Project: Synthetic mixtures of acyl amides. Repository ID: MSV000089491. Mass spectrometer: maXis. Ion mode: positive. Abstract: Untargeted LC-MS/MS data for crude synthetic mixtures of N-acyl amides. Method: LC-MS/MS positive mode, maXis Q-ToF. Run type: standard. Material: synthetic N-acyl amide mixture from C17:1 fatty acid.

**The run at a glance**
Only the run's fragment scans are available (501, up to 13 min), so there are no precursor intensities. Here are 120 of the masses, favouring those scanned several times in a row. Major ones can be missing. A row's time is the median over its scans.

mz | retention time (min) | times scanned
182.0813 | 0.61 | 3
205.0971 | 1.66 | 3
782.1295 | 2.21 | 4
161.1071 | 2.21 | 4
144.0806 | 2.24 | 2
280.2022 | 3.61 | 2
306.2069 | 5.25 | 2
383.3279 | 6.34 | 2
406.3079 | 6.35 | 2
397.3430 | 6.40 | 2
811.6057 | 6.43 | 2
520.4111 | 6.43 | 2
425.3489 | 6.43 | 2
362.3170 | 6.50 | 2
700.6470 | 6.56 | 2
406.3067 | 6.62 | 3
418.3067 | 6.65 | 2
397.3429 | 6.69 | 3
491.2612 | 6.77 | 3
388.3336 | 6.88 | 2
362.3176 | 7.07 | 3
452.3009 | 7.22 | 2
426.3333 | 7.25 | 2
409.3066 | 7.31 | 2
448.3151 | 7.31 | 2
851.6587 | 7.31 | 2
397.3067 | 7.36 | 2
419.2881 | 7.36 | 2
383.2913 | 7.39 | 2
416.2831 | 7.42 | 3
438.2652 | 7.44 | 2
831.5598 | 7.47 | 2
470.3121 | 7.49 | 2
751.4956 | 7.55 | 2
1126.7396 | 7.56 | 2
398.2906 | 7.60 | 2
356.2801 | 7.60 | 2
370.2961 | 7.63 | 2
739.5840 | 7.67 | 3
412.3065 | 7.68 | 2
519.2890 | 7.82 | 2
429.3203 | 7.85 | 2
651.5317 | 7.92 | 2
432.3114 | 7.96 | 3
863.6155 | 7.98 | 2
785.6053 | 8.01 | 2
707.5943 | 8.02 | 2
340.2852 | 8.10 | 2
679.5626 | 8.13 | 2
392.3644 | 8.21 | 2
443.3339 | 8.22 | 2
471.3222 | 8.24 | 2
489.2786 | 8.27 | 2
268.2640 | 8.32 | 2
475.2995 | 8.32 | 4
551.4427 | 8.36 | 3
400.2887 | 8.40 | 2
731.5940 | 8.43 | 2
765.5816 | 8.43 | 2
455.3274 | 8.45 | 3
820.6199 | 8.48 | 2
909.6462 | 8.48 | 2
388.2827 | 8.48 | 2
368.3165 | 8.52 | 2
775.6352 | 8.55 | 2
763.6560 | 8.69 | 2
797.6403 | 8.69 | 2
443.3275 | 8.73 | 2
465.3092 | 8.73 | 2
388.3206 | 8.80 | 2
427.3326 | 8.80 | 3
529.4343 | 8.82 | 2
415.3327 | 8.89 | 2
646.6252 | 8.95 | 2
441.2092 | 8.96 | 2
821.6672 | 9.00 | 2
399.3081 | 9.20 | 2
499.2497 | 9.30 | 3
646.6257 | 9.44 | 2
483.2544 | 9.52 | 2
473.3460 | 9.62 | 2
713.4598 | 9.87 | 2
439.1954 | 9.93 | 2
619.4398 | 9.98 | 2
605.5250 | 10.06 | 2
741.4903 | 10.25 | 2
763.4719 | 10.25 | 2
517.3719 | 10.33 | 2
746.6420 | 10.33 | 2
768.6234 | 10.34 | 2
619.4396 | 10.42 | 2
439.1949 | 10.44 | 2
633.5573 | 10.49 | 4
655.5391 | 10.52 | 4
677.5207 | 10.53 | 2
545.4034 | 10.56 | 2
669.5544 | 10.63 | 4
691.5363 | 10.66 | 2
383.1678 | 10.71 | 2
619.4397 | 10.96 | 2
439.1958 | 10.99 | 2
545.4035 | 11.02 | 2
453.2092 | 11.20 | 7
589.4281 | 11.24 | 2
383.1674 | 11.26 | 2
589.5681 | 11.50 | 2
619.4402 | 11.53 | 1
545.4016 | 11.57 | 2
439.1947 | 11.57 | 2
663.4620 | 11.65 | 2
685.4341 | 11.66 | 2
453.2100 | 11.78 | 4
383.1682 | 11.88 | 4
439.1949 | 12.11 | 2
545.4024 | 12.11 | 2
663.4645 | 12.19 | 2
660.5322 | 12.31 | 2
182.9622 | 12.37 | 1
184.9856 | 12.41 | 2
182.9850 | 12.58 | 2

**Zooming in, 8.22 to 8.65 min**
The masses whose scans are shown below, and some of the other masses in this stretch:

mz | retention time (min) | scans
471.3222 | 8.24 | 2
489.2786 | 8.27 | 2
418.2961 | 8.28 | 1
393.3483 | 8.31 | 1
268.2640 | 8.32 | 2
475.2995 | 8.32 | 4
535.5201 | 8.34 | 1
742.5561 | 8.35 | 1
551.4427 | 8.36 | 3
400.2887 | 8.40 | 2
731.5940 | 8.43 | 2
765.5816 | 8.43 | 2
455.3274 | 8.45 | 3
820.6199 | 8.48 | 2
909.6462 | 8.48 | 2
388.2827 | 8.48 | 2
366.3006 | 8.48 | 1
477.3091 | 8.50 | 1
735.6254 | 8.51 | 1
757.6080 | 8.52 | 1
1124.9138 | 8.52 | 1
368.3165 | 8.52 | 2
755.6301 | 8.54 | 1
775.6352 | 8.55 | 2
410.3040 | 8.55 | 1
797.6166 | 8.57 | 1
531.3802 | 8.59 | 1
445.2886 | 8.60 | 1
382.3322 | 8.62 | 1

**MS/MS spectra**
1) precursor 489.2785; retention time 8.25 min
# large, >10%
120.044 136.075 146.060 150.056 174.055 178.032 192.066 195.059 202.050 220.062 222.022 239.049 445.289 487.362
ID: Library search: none. Formula: undetermined. Neutral losses: CO2 to 445.289.

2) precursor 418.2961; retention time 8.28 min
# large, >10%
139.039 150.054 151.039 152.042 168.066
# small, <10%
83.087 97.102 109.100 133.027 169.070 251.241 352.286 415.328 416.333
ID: Composition C25H40NO4+; not identified further. Confidence 0.91.

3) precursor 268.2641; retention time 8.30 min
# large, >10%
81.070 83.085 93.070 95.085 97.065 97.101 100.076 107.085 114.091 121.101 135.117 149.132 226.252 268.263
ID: C17H34NO+; most likely C17H33NO as [M+H]+. No structure assigned. Confidence 0.88.

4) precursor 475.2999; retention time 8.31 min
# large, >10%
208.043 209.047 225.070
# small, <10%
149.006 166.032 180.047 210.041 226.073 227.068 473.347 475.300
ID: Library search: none. Formula candidates: C27H43N2O3S+, score 0.34.

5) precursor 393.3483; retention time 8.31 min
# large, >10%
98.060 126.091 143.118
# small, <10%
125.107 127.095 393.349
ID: C24H45N2O2+; most likely C24H44N2O2 as [M+H]+. No structure assigned. Confidence 0.70.

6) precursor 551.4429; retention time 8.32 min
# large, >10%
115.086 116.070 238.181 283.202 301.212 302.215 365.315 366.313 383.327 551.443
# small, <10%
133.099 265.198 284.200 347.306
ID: Tentative composition C32H59N2O5+. Confidence 0.69. Likely class: Carboxylic acids and derivatives.

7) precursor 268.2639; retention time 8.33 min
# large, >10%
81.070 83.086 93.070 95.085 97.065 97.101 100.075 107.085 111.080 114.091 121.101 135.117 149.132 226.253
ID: Composition C17H34NO+; not identified further. Confidence 1.00.

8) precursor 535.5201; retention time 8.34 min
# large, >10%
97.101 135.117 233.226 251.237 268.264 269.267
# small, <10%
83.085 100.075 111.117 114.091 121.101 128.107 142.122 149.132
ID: Comes out with scan 3, and the two masses fit one molecule, C17H33NO, as [M+H]+ there and [2M+H]+ here. The ion is then C34H67N2O2+.

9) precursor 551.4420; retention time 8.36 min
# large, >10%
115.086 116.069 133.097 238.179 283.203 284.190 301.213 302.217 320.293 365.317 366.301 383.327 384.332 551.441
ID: Tentative composition C32H59N2O5+. Confidence 0.69. Likely class: Carboxylic acids and derivatives.

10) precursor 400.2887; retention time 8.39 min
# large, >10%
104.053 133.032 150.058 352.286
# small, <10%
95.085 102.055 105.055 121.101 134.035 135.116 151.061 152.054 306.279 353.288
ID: A weak lead: FA 17:1 amide of methionine, C22H41NO3S, [M+H]+. Confidence 0.53.

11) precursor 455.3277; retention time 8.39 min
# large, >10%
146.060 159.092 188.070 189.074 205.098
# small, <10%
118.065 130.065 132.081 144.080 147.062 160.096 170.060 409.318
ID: Composition C28H43N2O3+; not identified further. Confidence 1.00. Likely class: Carboxylic acids and derivatives.

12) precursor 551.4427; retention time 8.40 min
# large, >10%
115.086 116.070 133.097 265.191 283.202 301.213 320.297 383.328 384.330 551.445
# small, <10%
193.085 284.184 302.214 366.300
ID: Tentative composition C32H59N2O5+. Confidence 0.69. Likely class: Carboxylic acids and derivatives.

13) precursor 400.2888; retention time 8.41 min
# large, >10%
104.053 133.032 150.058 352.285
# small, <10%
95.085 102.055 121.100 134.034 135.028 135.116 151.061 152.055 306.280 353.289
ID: A weak lead: FA 17:1 amide of methionine, C22H41NO3S, [M+H]+. Confidence 0.53.

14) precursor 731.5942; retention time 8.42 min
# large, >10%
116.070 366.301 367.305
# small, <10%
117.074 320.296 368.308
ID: Tentative composition C44H79N2O6+. Confidence 0.56.

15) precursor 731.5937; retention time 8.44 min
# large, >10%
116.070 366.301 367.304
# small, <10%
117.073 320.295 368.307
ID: Tentative composition C44H79N2O6+. Confidence 0.56.

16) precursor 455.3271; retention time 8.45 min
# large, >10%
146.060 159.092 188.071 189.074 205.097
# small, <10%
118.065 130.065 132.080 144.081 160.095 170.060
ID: Composition C28H43N2O3+; not identified further. Confidence 1.00. Likely class: Carboxylic acids and derivatives.

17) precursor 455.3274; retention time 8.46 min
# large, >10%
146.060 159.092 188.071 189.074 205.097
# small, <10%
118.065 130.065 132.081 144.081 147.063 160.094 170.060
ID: Composition C28H43N2O3+; not identified further. Confidence 1.00. Likely class: Carboxylic acids and derivatives.

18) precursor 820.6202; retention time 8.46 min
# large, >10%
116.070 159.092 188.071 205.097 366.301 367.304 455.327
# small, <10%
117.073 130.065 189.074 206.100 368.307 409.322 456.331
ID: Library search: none. Formula: undetermined. Low-mass fragments fit 159.092 C10H11N2+, 116.070 C5H10NO2+. Often a marker: 159.092 (tryptophan immonium); isomers are possible.

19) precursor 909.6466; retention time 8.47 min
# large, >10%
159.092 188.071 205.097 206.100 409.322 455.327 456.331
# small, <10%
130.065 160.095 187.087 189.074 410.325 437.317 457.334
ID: C56H85N4O6+; most likely C28H42N2O3 as [2M+H]+. No structure assigned. Confidence 0.86. Likely class: Carboxylic acids and derivatives. Another ion of the same compound would help confirm this.

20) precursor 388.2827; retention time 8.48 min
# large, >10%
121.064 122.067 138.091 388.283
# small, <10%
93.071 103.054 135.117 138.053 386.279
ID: C22H39NNaO3+; most likely C22H39NO3 as [M+Na]+. No structure assigned. Confidence 0.89. Likely class: Carboxylic acids and derivatives. Another ion of the same compound would help confirm this.

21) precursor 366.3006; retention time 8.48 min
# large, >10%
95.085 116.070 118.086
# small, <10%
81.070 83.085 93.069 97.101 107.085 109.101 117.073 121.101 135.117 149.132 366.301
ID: Appears at about the same time as scan 20, and the two masses fit one molecule, C22H39NO3, as [M+Na]+ there and [M+H]+ here. A weak lead: FA 17:2 amide of valine, C22H39NO3, [M+H]+. Confidence 0.55.

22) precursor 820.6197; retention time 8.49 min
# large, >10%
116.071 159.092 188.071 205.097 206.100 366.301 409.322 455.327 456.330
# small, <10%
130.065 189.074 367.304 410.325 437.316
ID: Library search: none. Formula: undetermined. Low-mass fragments fit 159.092 C10H11N2+, 116.071 C5H10NO2+. Often a marker: 159.092 (tryptophan immonium); isomers are possible.

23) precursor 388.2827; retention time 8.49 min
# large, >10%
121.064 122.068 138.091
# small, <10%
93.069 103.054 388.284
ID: Comes out with scan 21, and the two masses fit one molecule, C22H39NO3, as [M+H]+ there and [M+Na]+ here. That would make the ion C22H39NNaO3+.

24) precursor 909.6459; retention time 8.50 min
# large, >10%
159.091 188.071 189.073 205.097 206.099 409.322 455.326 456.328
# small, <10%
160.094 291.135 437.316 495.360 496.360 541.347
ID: A weak lead: FA 17:1 amide of tryptophan, C28H42N2O3, [2M+H]+. Another ion of the same compound would help confirm this. Confidence 0.51.

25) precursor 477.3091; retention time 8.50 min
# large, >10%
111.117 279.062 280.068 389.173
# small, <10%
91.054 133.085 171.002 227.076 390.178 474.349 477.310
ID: Comes out with scan 24, and the two masses fit one molecule, C28H42N2O3, as [2M+H]+ there and [M+Na]+ here. That would make the ion C28H42N2NaO3+.

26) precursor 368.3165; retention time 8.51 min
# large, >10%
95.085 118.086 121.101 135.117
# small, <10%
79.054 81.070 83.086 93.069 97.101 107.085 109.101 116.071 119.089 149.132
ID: Composition C22H42NO3+; not identified further. Confidence 1.00. Likely class: Carboxylic acids and derivatives.

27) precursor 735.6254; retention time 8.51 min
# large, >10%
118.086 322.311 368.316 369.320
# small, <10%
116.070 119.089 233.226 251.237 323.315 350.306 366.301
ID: Tentative composition C44H83N2O6+. Confidence 0.76.

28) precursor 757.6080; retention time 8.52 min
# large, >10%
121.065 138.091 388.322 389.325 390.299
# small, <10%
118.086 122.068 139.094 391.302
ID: Tentative composition C44H82N2NaO6+. Another ion of the same compound would help confirm this. Confidence 0.74.

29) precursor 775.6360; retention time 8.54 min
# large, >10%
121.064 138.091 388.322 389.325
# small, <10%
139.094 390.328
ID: Composition C50H83N2O4+; not identified further. Confidence 0.96. Likely class: Phenols.

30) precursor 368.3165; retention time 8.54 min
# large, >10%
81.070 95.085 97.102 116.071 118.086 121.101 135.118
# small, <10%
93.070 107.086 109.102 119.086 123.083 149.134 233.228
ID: Composition C22H42NO3+; not identified further. Confidence 1.00. Likely class: Carboxylic acids and derivatives.

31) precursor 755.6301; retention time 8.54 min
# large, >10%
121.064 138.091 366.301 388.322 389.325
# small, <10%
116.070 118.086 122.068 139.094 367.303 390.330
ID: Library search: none. Formula: undetermined. Low-mass fragments fit 138.091 C8H12NO+, 116.070 C5H10NO2+.

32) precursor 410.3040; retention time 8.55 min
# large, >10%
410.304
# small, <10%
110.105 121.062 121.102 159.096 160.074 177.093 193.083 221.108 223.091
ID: Composition C25H41NNaO2+; not identified further. Another ion of the same compound would help confirm this.

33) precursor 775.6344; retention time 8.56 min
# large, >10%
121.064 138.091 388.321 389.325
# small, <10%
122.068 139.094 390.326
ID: Composition C50H83N2O4+; not identified further. Confidence 0.96. Likely class: Phenols.

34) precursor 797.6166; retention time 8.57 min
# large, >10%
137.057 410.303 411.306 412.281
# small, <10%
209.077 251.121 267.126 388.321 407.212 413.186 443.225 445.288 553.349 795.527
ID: Composition C50H82N2NaO4+; not identified further. Another ion of the same compound would help confirm this. Confidence 0.94.

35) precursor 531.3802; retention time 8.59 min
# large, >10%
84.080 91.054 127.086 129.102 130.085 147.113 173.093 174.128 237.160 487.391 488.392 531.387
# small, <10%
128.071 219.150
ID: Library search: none. Formula candidates: C31H51N2O5+, score 0.34. Neutral losses: CO2 to 487.391. Low-mass fragments fit 174.128 C12H16N+, 147.113 C6H15N2O2+, 129.102 C6H13N2O+, 91.054 C7H7+, 84.080 C5H10N+. Often a marker: 91.054 (benzyl or tropylium), 84.080 (lysine or pipecolate immonium); isomers are possible.

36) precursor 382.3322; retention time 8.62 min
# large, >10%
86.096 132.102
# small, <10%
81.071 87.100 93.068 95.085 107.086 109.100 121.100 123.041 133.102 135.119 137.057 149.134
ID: Composition C23H44NO3+; not identified further. Confidence 1.00. Likely class: Carboxylic acids and derivatives.

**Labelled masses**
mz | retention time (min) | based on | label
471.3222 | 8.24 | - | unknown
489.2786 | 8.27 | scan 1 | unknown
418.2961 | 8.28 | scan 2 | C25H40NO4+
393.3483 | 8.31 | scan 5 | probably C24H44N2O2 [M+H]+
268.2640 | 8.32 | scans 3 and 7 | probably C17H33NO [M+H]+
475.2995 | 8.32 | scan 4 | unknown
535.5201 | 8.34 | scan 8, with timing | probably [2M+H]+ of the molecule that gives 268.2640 (C17H33NO)
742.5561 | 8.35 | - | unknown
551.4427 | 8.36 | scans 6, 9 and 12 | tentatively C32H59N2O5+
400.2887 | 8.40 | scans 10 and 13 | tentatively FA 17:1 amide of methionine, C22H41NO3S [M+H]+
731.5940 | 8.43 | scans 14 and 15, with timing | probably [2M+H]+ of the molecule that gives 366.3006 (tentatively FA 17:2 amide of valine)
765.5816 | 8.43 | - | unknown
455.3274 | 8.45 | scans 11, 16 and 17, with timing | probably [M+H]+ of the molecule that gives 909.6462 (tentatively FA 17:1 amide of tryptophan)
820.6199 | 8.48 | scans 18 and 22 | unknown
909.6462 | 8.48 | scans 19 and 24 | tentatively FA 17:1 amide of tryptophan, C28H42N2O3 [2M+H]+
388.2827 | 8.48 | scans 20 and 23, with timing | probably [M+Na]+ of the molecule that gives 366.3006 (tentatively FA 17:2 amide of valine)
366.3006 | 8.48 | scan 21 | tentatively FA 17:2 amide of valine, C22H39NO3 [M+H]+
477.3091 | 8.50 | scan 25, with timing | probably [M+Na]+ of the molecule that gives 909.6462 (tentatively FA 17:1 amide of tryptophan)
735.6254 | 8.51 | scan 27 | tentatively C44H83N2O6+
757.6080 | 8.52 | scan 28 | tentatively C44H82N2NaO6+
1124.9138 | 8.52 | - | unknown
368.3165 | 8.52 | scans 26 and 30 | C22H42NO3+
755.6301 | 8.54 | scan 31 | unknown
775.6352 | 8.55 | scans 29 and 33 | C50H83N2O4+
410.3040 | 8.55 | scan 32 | probably C25H41NNaO2+
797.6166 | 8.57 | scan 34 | probably C50H82N2NaO4+
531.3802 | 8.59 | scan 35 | unknown
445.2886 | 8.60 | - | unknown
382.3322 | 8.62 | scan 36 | C23H44NO3+

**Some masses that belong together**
- At 8.32 min, 2 masses probably come from one molecule, C17H33NO: 268.2640 [M+H]+ and 535.5201 [2M+H]+.
- At 8.48 min, 3 masses probably come from one molecule, tentatively FA 17:1 amide of tryptophan (C28H42N2O3): 909.6462 [2M+H]+, 455.3274 [M+H]+ and 477.3091 [M+Na]+.
- At 8.48 min, 3 masses probably come from one molecule, tentatively FA 17:2 amide of valine (C22H39NO3): 366.3006 [M+H]+, 388.2827 [M+Na]+ and 731.5940 [2M+H]+.